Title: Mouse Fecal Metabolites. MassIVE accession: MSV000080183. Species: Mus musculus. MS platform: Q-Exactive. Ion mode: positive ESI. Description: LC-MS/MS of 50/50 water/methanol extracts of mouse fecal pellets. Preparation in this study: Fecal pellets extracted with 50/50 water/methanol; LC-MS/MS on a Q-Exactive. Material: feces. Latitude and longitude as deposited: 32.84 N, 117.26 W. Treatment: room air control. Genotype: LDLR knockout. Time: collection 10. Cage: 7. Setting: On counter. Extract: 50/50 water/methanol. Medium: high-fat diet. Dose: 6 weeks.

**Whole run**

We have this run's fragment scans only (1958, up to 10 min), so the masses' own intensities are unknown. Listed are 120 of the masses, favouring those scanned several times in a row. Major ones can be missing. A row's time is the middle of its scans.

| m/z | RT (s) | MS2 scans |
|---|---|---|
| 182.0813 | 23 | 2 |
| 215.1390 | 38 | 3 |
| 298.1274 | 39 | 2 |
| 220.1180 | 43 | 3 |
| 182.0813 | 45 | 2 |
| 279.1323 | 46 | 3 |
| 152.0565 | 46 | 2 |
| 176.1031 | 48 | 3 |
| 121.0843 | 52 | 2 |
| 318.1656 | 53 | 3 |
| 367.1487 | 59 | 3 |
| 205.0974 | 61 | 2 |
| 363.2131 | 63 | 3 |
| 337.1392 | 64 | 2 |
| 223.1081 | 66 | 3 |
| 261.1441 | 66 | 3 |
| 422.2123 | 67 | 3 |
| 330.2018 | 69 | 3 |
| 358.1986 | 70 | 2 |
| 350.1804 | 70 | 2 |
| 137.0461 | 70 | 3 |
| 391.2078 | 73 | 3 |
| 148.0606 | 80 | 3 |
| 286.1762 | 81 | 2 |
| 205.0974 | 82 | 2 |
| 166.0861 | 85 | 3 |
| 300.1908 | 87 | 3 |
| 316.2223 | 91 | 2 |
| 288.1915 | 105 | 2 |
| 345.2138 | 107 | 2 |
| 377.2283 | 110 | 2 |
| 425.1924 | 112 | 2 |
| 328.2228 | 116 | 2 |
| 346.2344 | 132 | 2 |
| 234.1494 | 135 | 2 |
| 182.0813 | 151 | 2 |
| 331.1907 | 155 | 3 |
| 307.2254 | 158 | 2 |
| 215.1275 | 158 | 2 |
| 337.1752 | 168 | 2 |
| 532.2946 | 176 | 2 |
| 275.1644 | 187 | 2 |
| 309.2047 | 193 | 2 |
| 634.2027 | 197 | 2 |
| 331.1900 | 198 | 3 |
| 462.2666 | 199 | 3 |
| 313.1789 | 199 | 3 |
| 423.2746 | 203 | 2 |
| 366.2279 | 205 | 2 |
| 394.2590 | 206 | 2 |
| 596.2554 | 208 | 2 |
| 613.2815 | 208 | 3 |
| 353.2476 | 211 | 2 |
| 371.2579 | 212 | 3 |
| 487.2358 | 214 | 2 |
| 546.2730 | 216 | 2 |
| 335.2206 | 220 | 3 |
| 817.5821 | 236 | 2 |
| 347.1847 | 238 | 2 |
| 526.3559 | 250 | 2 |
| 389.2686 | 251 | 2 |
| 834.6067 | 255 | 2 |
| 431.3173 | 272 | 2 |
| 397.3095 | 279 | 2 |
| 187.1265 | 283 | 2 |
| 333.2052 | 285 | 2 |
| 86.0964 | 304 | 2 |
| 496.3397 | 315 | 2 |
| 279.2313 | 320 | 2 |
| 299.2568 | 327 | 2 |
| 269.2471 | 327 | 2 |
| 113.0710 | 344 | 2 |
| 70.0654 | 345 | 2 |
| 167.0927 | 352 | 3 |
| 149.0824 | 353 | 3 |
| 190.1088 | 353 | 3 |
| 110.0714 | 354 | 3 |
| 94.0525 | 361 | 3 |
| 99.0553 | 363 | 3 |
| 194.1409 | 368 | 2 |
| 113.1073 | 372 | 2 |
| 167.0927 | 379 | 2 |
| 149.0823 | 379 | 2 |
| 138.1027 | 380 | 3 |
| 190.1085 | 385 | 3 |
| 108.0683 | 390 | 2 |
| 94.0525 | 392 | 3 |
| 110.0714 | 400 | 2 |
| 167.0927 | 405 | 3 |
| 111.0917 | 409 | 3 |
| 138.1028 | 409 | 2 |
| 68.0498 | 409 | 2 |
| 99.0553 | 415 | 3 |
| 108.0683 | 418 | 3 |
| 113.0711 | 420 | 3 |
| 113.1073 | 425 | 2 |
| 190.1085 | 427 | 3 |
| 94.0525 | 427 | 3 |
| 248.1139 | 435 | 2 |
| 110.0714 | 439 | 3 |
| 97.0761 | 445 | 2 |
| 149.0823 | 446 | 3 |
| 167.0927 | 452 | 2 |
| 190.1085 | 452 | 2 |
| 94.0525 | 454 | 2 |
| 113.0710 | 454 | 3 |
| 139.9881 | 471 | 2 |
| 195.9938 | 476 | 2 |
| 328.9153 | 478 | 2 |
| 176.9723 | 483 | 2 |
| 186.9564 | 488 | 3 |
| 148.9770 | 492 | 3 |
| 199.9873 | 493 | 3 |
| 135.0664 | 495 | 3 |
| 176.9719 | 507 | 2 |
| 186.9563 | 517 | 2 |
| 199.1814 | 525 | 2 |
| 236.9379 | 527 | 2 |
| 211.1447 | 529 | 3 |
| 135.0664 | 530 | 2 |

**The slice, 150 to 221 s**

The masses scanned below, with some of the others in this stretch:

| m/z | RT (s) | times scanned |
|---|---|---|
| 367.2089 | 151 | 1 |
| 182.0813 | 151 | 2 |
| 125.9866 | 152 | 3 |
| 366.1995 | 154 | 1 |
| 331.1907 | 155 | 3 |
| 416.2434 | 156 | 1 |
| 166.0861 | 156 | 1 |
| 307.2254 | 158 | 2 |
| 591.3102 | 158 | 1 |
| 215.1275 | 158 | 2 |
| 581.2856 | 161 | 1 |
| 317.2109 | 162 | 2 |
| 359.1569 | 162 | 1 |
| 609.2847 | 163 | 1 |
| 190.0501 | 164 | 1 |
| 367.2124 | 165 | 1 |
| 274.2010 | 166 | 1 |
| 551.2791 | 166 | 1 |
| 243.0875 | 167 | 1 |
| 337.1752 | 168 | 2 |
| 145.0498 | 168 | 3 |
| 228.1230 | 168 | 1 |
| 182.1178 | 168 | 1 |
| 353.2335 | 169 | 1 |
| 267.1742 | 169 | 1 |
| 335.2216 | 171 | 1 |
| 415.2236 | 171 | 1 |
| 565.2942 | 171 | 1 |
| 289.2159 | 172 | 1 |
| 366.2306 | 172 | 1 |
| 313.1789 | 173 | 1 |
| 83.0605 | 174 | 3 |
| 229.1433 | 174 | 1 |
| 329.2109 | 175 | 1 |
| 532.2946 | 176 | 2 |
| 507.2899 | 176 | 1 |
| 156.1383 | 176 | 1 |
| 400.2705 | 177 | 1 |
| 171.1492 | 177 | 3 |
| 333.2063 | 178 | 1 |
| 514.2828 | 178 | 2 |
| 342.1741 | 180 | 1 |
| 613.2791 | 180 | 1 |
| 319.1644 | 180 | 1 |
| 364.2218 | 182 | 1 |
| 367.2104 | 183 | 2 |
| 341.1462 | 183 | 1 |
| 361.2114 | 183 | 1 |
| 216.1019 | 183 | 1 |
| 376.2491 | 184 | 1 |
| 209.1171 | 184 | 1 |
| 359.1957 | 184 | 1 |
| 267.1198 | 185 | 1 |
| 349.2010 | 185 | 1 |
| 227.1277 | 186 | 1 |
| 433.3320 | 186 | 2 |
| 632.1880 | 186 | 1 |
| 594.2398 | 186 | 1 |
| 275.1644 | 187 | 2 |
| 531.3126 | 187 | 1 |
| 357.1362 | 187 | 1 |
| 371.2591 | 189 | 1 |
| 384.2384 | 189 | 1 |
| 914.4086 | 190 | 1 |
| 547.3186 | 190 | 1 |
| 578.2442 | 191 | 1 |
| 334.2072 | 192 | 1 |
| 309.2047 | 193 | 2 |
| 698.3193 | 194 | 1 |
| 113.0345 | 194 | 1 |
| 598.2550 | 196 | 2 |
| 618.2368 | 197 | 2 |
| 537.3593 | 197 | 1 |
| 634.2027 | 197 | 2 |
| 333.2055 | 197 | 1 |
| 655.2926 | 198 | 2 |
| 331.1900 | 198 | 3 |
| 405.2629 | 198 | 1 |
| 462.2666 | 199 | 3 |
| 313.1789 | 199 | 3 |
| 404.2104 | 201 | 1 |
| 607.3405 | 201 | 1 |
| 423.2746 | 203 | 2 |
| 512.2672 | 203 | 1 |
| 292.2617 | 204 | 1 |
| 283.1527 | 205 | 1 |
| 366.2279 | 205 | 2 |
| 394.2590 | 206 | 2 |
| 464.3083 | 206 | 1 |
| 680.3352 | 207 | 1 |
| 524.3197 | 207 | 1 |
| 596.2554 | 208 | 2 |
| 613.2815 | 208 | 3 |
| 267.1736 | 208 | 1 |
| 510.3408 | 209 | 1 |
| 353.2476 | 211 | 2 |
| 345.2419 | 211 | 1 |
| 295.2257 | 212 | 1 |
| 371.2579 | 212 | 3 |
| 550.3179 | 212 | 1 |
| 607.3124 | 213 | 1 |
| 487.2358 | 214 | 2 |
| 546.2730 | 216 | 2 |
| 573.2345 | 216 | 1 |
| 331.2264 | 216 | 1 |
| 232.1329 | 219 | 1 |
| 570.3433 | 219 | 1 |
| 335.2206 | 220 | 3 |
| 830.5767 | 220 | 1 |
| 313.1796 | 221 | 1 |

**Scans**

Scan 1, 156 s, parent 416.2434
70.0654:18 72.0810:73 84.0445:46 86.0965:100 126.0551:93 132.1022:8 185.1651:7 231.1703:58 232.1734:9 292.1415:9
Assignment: Fragments with one fitting formula: 132.1022 C6H14NO2+, 86.0965 C5H12N+, 84.0445 C4H6NO+, 72.0810 C4H10N+, 70.0654 C4H8N+. Commonly read as 86.0965 (leucine or isoleucine immonium), 84.0445 (glutamate or glutamine fragment), 70.0654 (proline immonium), though other structures fit. No confident formula. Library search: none.

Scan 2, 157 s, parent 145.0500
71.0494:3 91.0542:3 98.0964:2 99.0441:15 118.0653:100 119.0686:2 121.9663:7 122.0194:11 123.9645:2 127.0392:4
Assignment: Composition C6H9O4+; not identified further. Some main peaks are unassigned, so the spectrum may be mixed.

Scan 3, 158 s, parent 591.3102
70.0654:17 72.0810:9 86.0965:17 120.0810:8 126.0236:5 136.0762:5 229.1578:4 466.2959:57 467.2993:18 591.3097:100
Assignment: Fragments with one fitting formula: 136.0762 C8H10NO+, 120.0810 C8H10N+, 86.0965 C5H12N+, 72.0810 C4H10N+, 70.0654 C4H8N+. Commonly read as 86.0965 (leucine or isoleucine immonium), 70.0654 (proline immonium), though other structures fit. No confident formula. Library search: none.

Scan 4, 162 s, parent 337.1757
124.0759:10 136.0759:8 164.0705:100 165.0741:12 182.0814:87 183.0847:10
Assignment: Likely formula C17H24N2O5 ([M+H]+, ion C17H25N2O5+). A better scan would help confirm this. Confidence 0.81.
Peak formulas, by exact mass: 124.0759 C7H10NO+; 136.0759 C8H10NO+; 164.0705 C9H10NO2+; 182.0814 C9H12NO3+

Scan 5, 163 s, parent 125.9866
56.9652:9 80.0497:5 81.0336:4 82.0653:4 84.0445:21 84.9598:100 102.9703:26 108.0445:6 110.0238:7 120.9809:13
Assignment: Likely calcium adduct ion: CaC3H4NO2+. Confidence 0.65.

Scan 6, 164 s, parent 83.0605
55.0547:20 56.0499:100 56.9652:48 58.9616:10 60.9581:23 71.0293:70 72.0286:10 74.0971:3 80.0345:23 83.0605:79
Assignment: Composition C4H7N2+; not identified further. A better scan would help confirm this.

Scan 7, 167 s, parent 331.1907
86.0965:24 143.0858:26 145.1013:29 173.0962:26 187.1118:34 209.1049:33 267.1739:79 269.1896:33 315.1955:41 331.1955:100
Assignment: Neutral losses: CH2O2 + H2O to 267.1739. Fragments with one fitting formula: 145.1013 C11H13+, 143.0858 C11H11+, 86.0965 C5H12N+. Commonly read as 86.0965 (leucine or isoleucine immonium), though other structures fit. No confident formula. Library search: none.

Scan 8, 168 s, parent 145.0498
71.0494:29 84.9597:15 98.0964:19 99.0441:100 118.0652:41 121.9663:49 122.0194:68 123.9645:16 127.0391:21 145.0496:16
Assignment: Composition C6H9O4+; not identified further. Some main peaks are unassigned, so the spectrum may be mixed.

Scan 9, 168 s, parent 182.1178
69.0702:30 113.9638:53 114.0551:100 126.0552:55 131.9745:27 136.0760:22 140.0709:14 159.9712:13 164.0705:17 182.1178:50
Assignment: Likely formula C10H15NO2 ([M+H]+, ion C10H16NO2+). Confidence 0.90.
Peak formulas, by exact mass: 69.0702 C5H9+; 114.0551 C5H8NO2+ (C5H8 lost); 126.0552 C6H8NO2+ (C4H8 lost); 136.0760 C8H10NO+ (C2H6O lost); 140.0709 C7H10NO2+ (C3H6 lost); 182.1178 C10H16NO2+ (precursor)

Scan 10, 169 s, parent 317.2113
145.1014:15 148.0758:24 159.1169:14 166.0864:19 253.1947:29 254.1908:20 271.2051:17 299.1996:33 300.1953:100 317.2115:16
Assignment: Composition C20H29O3+; not identified further. Some main peaks are unassigned, so the spectrum may be mixed.

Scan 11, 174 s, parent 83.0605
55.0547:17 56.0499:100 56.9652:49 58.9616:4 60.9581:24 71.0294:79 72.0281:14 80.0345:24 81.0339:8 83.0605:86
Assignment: Composition C4H7N2+; not identified further. A better scan would help confirm this.

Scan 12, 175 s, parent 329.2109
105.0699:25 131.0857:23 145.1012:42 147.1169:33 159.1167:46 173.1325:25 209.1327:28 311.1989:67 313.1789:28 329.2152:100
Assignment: Composition C21H29O3+; not identified further. Confidence 1.00.
Peak formulas, by exact mass: 105.0699 C8H9+; 131.0857 C10H11+; 145.1012 C11H13+; 147.1169 C11H15+; 159.1167 C12H15+; 173.1325 C13H17+; 209.1327 C16H17+; 311.1989 C21H27O2+ (H2O lost); 313.1789 C20H25O3+ (CH4 lost)

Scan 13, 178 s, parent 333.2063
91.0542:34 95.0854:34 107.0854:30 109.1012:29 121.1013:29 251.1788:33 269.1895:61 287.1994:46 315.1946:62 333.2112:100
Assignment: Neutral losses: H2O to 315.1946, CH2O2 + H2O to 269.1895. Fragments with one fitting formula: 121.1013 C9H13+, 109.1012 C8H13+, 107.0854 C8H11+, 95.0854 C7H11+, 91.0542 C7H7+. Commonly read as 91.0542 (benzyl or tropylium), though other structures fit. No confident formula. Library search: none.

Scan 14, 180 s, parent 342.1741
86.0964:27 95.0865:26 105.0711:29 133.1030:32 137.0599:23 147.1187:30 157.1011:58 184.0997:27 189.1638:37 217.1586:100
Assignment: Composition C17H28NO4S+; not identified further. Confidence 0.97.
Peak formulas, by exact mass: 86.0964 C5H12N+; 95.0865 C7H11+; 137.0599 C8H9O2+; 157.1011 C12H13+; 189.1638 C14H21+; 217.1586 C15H21O+

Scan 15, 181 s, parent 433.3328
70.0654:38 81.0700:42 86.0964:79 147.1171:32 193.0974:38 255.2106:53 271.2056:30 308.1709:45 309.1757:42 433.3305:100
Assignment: Fragments with one fitting formula: 147.1171 C11H15+, 86.0964 C5H12N+, 81.0700 C6H9+, 70.0654 C4H8N+. Commonly read as 86.0964 (leucine or isoleucine immonium), 70.0654 (proline immonium), though other structures fit. No confident formula. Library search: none.

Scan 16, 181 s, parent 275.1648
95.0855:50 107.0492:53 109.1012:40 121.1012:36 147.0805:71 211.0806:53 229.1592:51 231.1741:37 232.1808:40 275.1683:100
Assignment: Neutral losses: CO2 to 231.1741, CH2O2 to 229.1592. Fragments with one fitting formula: 121.1012 C9H13+, 109.1012 C8H13+, 95.0855 C7H11+. No confident formula. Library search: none.

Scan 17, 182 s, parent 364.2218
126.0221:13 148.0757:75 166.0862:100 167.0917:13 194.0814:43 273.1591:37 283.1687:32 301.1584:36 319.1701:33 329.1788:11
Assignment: Best ion formula, uncertain: C19H30N3O4+. A better scan would help confirm this. Confidence 0.77.
Peak formulas, by exact mass: 148.0757 C9H10NO+; 166.0862 C9H12NO2+; 194.0814 C10H12NO3+; 273.1591 C16H21N2O2+ (C3H9NO2 lost)

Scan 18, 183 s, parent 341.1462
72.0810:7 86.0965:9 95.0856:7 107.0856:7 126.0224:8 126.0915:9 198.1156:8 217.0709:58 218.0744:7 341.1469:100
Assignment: Best ion formula, uncertain: C17H22N2NaO4+. A better scan would help confirm this. Confidence 0.76.
Peak formulas, by exact mass: 72.0810 C4H10N+; 86.0965 C5H12N+; 95.0856 C7H11+; 107.0856 C8H11+; 126.0915 C7H12NO+; 198.1156 C13H14N2+•; 217.0709 C10H12NNaO3+•; 341.1469 C17H22N2NaO4+ (precursor)

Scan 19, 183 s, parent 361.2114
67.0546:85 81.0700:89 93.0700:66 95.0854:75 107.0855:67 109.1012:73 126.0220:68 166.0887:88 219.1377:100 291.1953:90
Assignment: Best ion formula, uncertain: C20H29N2O4+. This ion alone may not settle the call. Confidence 0.62.
Peak formulas, by exact mass: 67.0546 C5H7+; 81.0700 C6H9+; 93.0700 C7H9+; 95.0854 C7H11+; 107.0855 C8H11+; 109.1012 C8H13+; 219.1377 C14H19O2+; 291.1953 C18H27O3+ (C2H2N2O lost)

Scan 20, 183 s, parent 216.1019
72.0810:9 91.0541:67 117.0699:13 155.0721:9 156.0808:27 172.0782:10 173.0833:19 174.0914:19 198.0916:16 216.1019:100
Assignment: Composition C13H14NO2+; not identified further. Confidence 0.99.
Peak formulas, by exact mass: 91.0541 C7H7+; 117.0699 C9H9+ (C4H5NO2 lost); 155.0721 C11H9N+•; 156.0808 C11H10N+ (C2H4O2 lost); 173.0833 C11H11NO+•; 174.0914 C11H12NO+ (C2H2O lost); 198.0916 C13H12NO+ (H2O lost); 216.1019 C13H14NO2+ (precursor)

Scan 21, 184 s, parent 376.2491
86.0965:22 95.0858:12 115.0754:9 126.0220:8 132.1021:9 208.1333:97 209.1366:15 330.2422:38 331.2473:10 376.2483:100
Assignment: Likely formula C22H33NO4 ([M+H]+, ion C22H34NO4+). Confidence 0.90.
Peak formulas, by exact mass: 86.0965 C5H12N+; 95.0858 C7H11+; 115.0754 C6H11O2+; 132.1021 C6H14NO2+; 208.1333 C12H18NO2+; 330.2422 C21H32NO2+ (CH2O2 lost); 376.2483 C22H34NO4+ (precursor)
Chance of each structure for C22H33NO4 [M+H]+: CC1(C(=O)O)CCCC2(C)C1CCC1(C)C3=C(CCC12)CN(CCO)C3=O (in silico) 12%; CC1(C(=O)O)CCCC2(C)C1CCC1(C)C3=C(CCC12)C(=O)N(CCO)C3 (in silico) 3%; not listed 85%

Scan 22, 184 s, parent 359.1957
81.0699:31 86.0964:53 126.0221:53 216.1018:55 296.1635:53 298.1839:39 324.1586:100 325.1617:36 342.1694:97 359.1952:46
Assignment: Composition C20H27N2O4+; not identified further. A better scan would help confirm this. Confidence 0.95.
Peak formulas, by exact mass: 81.0699 C6H9+; 86.0964 C5H12N+; 216.1018 C13H14NO2+; 296.1635 C19H22NO2+ (CH5NO2 lost); 324.1586 C20H22NO3+ (H2O + NH3 lost); 342.1694 C20H24NO4+ (NH3 lost); 359.1952 C20H27N2O4+ (precursor)

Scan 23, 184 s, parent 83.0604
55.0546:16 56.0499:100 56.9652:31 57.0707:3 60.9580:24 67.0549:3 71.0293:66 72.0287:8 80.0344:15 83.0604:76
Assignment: Composition C4H7N2+; not identified further. A better scan would help confirm this.

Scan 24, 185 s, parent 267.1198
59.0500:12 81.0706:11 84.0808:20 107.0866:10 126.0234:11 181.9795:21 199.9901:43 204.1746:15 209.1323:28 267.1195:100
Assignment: Fragments with one fitting formula: 107.0866 C8H11+, 84.0808 C5H10N+, 81.0706 C6H9+, 59.0500 C3H7O+. Commonly read as 84.0808 (lysine or pipecolate immonium), though other structures fit. No confident formula. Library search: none.

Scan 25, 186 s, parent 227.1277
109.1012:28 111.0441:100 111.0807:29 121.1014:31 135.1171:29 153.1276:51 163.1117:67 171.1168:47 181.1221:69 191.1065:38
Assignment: Neutral losses: 2 H2O to 191.1065, CH2O2 to 181.1221, CH2O2 + H2O to 163.1117, C2H2O3 to 153.1276. Fragments with one fitting formula: 135.1171 C10H15+, 121.1014 C9H13+, 109.1012 C8H13+. No confident formula. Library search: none.

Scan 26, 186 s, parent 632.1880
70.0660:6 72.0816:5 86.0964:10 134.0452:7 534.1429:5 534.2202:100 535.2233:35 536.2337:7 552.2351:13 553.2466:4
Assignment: Fragments with one fitting formula: 86.0964 C5H12N+, 72.0816 C4H10N+, 70.0660 C4H8N+. No confident formula. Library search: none.

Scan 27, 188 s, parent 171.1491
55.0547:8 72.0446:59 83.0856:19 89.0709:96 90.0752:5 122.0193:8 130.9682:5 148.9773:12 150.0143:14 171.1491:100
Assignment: Tentatively 3-Cyclohexyl-1,1-dimethylurea, CN(C)C(=O)NC1CCCCC1 (C9H18N2O, [M+H]+). Confidence 0.62.
Peak formulas, by exact mass: 55.0547 C4H7+; 72.0446 C3H6NO+ (C6H13N lost); 83.0856 C6H11+ (C3H8N2O lost); 89.0709 C3H9N2O+ (C6H10 lost); 171.1491 C9H19N2O+ (precursor)
Chance of each structure for C9H18N2O [M+H]+: 3-Cyclohexyl-1,1-dimethylurea, CN(C)C(=O)NC1CCCCC1 62%; not listed 38%

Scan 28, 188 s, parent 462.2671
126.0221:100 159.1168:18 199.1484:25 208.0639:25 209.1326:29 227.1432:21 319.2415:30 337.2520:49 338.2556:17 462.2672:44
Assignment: Best ion formula, uncertain: C26H40NO4S+. Confidence 0.64.
Peak formulas, by exact mass: 126.0221 C2H8NO3S+; 159.1168 C12H15+; 199.1484 C15H19+; 208.0639 C7H14NO4S+; 209.1326 C16H17+; 227.1432 C16H19O+; 319.2415 C24H31+; 337.2520 C24H33O+; 462.2672 C26H40NO4S+ (precursor)

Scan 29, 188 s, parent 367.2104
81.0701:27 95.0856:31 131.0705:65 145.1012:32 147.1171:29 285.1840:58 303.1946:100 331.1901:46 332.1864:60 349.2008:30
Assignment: Best ion formula, uncertain: C20H31O6+. Confidence 0.55.
Peak formulas, by exact mass: 81.0701 C6H9+; 95.0856 C7H11+; 131.0705 C6H11O3+; 145.1012 C11H13+; 147.1171 C11H15+; 285.1840 C19H25O2+; 303.1946 C19H27O3+ (CH2O2 + H2O lost); 331.1901 C20H27O4+ (2 H2O lost); 349.2008 C20H29O5+ (H2O lost)

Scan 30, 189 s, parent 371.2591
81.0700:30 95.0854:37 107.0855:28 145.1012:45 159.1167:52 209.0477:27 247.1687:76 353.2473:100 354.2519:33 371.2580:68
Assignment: Neutral losses: H2O to 353.2473. Fragments with one fitting formula: 159.1167 C12H15+, 145.1012 C11H13+, 107.0855 C8H11+, 95.0854 C7H11+, 81.0700 C6H9+. No confident formula. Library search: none.

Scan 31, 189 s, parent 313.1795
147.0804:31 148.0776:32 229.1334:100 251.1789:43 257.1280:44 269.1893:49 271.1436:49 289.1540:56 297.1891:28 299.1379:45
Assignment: Composition C20H25O3+; not identified further. A better scan would help confirm this. Some main peaks are unassigned, so the spectrum may be mixed.

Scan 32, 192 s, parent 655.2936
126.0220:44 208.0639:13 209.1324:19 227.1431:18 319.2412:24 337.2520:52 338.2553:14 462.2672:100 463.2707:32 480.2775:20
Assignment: Likely formula C28H47NO11S2 ([M+NH4]+, ion C28H51N2O11S2+). Confidence 0.75.
Peak formulas, by exact mass: 126.0220 C2H8NO3S+; 208.0639 C7H14NO4S+; 227.1431 C16H19O+

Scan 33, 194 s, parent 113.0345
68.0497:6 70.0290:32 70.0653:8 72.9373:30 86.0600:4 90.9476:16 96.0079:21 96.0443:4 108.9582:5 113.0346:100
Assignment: [M+H]+ of C4H4N2O2, probably Uracil, O=c1cc[nH]c(=O)[nH]1.

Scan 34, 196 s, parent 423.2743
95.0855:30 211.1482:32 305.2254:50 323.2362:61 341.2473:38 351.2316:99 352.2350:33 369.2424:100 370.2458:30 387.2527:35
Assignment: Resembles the [M+H]+ spectrum of 3a-7,12-diketo-cholanic-acid (CC(CCC(=O)O)C1CCC2C3C(=O)CC4CC(O)CCC4(C)C3CC(=O)C12C, m/z 405.2636); the precursor differs by +H2O. That gives C24H39O6+. Probably water added: a hydrated form, or a less dehydrated ion of the same compound; the site is not known. The link is tentative.
Peak formulas, by exact mass: 95.0855 C7H11+; 211.1482 C16H19+; 305.2254 C23H29+; 323.2362 C23H31O+; 341.2473 C23H33O2+; 351.2316 C24H31O2+; 369.2424 C24H33O3+ (3 H2O lost); 387.2527 C24H35O4+ (2 H2O lost)

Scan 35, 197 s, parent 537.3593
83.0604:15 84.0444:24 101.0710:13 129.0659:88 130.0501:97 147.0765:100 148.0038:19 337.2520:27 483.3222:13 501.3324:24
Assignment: Fragments with one fitting formula: 147.0765 C5H11N2O3+, 130.0501 C5H8NO3+, 101.0710 C4H9N2O+, 84.0444 C4H6NO+, 83.0604 C4H7N2+. Commonly read as 84.0444 (glutamate or glutamine fragment), though other structures fit. No confident formula. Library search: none.

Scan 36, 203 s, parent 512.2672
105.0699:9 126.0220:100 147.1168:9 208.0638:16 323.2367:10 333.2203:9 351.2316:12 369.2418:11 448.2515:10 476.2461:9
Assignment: Likely formula C26H41NO7S ([M+H]+, ion C26H42NO7S+). Confidence 0.84.
Peak formulas, by exact mass: 105.0699 C8H9+; 126.0220 C2H8NO3S+; 147.1168 C11H15+; 208.0638 C7H14NO4S+; 323.2367 C23H31O+; 333.2203 C24H29O+; 351.2316 C24H31O2+; 369.2418 C24H33O3+; 448.2515 C25H38NO4S+ (CH2O2 + H2O lost); 476.2461 C26H38NO5S+ (2 H2O lost)

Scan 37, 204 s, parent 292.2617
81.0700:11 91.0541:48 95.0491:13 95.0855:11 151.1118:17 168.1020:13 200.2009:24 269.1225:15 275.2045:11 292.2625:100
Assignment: Likely formula C19H34NO ([M]+, ion C19H34NO+). Confidence 0.84.
Peak formulas, by exact mass: 81.0700 C6H9+; 91.0541 C7H7+; 95.0491 C6H7O+; 95.0855 C7H11+; 151.1118 C10H15O+; 200.2009 C12H26NO+ (C7H8 lost); 292.2625 C19H34NO+ (precursor)
Chance of each structure for C19H34NO [M]+: C[N+](C)(CCCCCCCCCCO)Cc1ccccc1 (in silico) 17%; not listed 83%

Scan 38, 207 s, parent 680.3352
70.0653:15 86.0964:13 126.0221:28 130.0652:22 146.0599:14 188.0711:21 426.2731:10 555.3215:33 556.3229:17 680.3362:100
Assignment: Level 4: C38H42FN7O4 | [M+H]+.
Peak formulas, by exact mass: 70.0653 C4H8N+; 86.0964 C5H12N+; 130.0652 C9H8N+; 146.0599 C9H8NO+; 426.2731 C25H36N3O3+; 680.3362 C38H43FN7O4+ (precursor)

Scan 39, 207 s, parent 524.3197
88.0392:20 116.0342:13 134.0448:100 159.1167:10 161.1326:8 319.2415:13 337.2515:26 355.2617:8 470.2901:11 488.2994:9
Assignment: Likely formula C28H45NO8 ([M+H]+, ion C28H46NO8+). Confidence 0.97.
Peak formulas, by exact mass: 88.0392 C3H6NO2+; 116.0342 C4H6NO3+; 134.0448 C4H8NO4+; 159.1167 C12H15+; 161.1326 C12H17+; 355.2617 C24H35O2+; 470.2901 C28H40NO5+ (3 H2O lost); 488.2994 C28H42NO6+ (2 H2O lost)

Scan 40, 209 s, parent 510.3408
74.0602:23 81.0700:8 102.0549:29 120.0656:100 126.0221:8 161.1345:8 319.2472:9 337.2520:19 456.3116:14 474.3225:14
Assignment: Likely formula C28H47NO7 ([M+H]+, ion C28H48NO7+). Confidence 0.86.
Peak formulas, by exact mass: 74.0602 C3H8NO+; 81.0700 C6H9+; 102.0549 C4H8NO2+; 120.0656 C4H10NO3+; 319.2472 C17H35O5+; 456.3116 C28H42NO4+ (3 H2O lost); 474.3225 C28H44NO5+ (2 H2O lost)
Chance of each structure for C28H47NO7 [M+H]+: Thr-bMCA, CC(O)C(NC(=O)CCC(C)C1CCC2C3C(O)C(O)C4CC(O)CCC4(C)C3CCC12C)C(=O)O (in silico) 8%; Thr-CA, CC(O)C(NC(=O)CCC(C)C1CCC2C3C(O)CC4CC(O)CCC4(C)C3CC(O)C12C)C(=O)O 5%; not listed 87%

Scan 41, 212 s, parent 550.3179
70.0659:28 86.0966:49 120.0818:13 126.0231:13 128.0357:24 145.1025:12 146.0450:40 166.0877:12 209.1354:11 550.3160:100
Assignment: A weak lead: PC 18:1;O2, C26H50NO10P, [M+H-H2O]+. A better scan would help confirm this. Confidence 0.61.
Peak formulas, by exact mass: 70.0659 C4H8N+; 86.0966 C5H12N+; 120.0818 C8H10N+; 146.0450 C5H8NO4+; 550.3160 C26H49NO9P+ (precursor)

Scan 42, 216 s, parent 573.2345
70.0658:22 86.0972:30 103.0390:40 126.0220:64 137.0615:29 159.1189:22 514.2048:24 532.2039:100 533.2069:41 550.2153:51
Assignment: Fragments with one fitting formula: 103.0390 C4H7O3+, 86.0972 C5H12N+, 70.0658 C4H8N+. Commonly read as 86.0972 (leucine or isoleucine immonium), 70.0658 (proline immonium), though other structures fit. No confident formula. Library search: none.

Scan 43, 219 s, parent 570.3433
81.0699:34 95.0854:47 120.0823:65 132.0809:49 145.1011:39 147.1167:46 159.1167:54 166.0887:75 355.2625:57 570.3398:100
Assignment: Fragments with one fitting formula: 159.1167 C12H15+, 147.1167 C11H15+, 145.1011 C11H13+, 132.0809 C9H10N+, 95.0854 C7H11+, 81.0699 C6H9+. No confident formula. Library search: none.

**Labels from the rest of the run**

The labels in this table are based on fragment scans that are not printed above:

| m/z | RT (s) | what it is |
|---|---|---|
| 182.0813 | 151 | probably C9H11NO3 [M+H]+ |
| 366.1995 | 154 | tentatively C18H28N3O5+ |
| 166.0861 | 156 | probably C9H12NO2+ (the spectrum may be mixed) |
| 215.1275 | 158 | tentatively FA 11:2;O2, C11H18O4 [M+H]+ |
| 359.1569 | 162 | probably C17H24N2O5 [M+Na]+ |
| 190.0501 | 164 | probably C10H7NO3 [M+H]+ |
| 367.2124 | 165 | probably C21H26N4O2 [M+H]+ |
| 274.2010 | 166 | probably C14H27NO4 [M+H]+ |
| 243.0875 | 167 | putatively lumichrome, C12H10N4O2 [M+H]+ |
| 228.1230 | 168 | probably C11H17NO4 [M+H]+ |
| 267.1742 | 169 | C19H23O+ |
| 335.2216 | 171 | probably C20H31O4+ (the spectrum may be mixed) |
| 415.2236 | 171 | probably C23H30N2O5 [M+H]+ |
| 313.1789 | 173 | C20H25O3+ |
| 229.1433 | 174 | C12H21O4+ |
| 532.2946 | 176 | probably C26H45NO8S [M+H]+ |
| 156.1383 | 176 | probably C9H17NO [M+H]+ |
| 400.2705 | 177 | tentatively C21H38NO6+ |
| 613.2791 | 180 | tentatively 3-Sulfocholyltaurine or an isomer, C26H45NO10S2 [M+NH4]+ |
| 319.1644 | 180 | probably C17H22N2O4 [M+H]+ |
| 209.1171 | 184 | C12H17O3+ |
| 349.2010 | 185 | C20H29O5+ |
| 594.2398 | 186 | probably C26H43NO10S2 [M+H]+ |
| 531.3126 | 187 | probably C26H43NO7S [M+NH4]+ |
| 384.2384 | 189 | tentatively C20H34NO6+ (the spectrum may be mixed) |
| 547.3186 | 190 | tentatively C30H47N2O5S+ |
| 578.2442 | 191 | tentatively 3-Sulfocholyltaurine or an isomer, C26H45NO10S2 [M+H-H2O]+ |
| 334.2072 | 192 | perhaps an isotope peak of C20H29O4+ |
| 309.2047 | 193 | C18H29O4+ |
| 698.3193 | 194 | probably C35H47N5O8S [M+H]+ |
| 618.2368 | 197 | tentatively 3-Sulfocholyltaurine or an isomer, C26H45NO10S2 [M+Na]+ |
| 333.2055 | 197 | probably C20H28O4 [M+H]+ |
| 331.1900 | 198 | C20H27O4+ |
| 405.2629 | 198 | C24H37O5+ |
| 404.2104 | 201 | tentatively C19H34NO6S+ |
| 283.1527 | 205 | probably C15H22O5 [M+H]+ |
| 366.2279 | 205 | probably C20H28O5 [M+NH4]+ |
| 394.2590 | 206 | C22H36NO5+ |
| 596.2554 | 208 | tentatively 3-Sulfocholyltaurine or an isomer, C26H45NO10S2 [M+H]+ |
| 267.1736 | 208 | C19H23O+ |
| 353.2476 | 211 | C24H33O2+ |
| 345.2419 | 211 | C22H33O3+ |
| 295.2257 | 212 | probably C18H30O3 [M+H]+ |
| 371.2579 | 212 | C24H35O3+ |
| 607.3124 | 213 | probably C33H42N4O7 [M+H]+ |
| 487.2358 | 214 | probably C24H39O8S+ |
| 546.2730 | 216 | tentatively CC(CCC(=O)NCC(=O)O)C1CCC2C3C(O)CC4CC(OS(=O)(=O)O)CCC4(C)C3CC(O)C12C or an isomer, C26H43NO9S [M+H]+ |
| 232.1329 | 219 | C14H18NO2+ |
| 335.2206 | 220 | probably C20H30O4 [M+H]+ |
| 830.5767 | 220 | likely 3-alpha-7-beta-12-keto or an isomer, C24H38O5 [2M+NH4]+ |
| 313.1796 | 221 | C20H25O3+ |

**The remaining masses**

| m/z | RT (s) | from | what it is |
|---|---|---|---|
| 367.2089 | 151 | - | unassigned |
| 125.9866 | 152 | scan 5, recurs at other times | probably a calcium adduct ion (perhaps background, or a peak's tail) |
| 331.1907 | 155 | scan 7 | unassigned |
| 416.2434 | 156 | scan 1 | unassigned |
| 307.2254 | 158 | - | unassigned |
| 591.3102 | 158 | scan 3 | unassigned |
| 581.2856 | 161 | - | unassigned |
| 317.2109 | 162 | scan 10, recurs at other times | probably C20H29O3+ (the spectrum may be mixed) (perhaps background, or a peak's tail) |
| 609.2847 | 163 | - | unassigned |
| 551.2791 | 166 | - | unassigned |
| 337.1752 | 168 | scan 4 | probably C17H24N2O5 [M+H]+ |
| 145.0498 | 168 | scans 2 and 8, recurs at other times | probably C6H9O4+ (the spectrum may be mixed) (perhaps background, or a peak's tail) |
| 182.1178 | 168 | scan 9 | probably C10H15NO2 [M+H]+ |
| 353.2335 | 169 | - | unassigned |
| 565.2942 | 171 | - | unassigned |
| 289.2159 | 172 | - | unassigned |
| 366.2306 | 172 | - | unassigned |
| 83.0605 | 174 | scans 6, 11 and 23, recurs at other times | probably C4H7N2+ (perhaps background, or a peak's tail) |
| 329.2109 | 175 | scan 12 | C21H29O3+ |
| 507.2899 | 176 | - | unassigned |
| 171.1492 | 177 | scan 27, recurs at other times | tentatively 3-Cyclohexyl-1,1-dimethylurea, C9H18N2O [M+H]+ (perhaps background, or a peak's tail) |
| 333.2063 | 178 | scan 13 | unassigned |
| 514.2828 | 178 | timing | probably [M+H-H2O]+ of the molecule that gives 532.2946 (C26H45NO8S) |
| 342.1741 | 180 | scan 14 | C17H28NO4S+ |
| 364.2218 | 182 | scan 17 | tentatively C19H30N3O4+ |
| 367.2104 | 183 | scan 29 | tentatively C20H31O6+ |
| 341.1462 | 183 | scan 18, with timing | probably [M+Na]+ of the molecule that gives 319.1644 (C17H22N2O4) |
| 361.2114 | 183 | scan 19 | tentatively C20H29N2O4+ |
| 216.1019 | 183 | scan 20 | C13H14NO2+ |
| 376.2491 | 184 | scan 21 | probably C22H33NO4 [M+H]+ |
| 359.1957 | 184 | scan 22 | probably C20H27N2O4+ |
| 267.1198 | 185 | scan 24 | unassigned |
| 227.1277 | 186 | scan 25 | unassigned |
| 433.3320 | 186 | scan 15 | unassigned |
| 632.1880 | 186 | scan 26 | unassigned |
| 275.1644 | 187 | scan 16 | unassigned |
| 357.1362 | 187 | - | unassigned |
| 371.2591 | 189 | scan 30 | unassigned |
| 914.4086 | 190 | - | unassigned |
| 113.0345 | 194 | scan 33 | likely Uracil, C4H4N2O2 [M+H]+ |
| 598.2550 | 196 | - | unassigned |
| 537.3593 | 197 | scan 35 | unassigned |
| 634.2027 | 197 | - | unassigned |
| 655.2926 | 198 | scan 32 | probably C28H47NO11S2 [M+NH4]+ |
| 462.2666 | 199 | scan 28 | tentatively C26H40NO4S+ |
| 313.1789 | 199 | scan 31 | probably C20H25O3+ (the spectrum may be mixed) |
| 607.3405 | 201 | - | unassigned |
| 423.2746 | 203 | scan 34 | C24H39O6+ |
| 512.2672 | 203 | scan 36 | probably C26H41NO7S [M+H]+ |
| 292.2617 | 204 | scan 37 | probably C19H34NO [M]+ |
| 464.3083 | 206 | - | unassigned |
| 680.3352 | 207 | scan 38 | probably C38H42FN7O4 [M+H]+ |
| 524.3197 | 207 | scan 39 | probably C28H45NO8 [M+H]+ |
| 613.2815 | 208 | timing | probably [M+NH4]+ of the molecule that gives 596.2554 (tentatively 3-Sulfocholyltaurine or an isomer) |
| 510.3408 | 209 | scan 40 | probably C28H47NO7 [M+H]+ |
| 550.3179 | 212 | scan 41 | tentatively PC 18:1;O2, C26H50NO10P [M+H-H2O]+ |
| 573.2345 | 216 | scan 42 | unassigned |
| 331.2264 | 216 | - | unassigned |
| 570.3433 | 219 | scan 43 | unassigned |

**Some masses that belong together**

- At 176 s, 2 masses probably come from one molecule, C26H45NO8S: 532.2946 [M+H]+ and 514.2828 [M+H-H2O]+.
- At 180 s, 2 masses probably come from one molecule, C17H22N2O4: 319.1644 [M+H]+ and 341.1462 [M+Na]+.
- At 208 s, 2 masses probably come from one molecule, tentatively 3-Sulfocholyltaurine or an isomer (C26H45NO10S2): 596.2554 [M+H]+ and 613.2815 [M+NH4]+.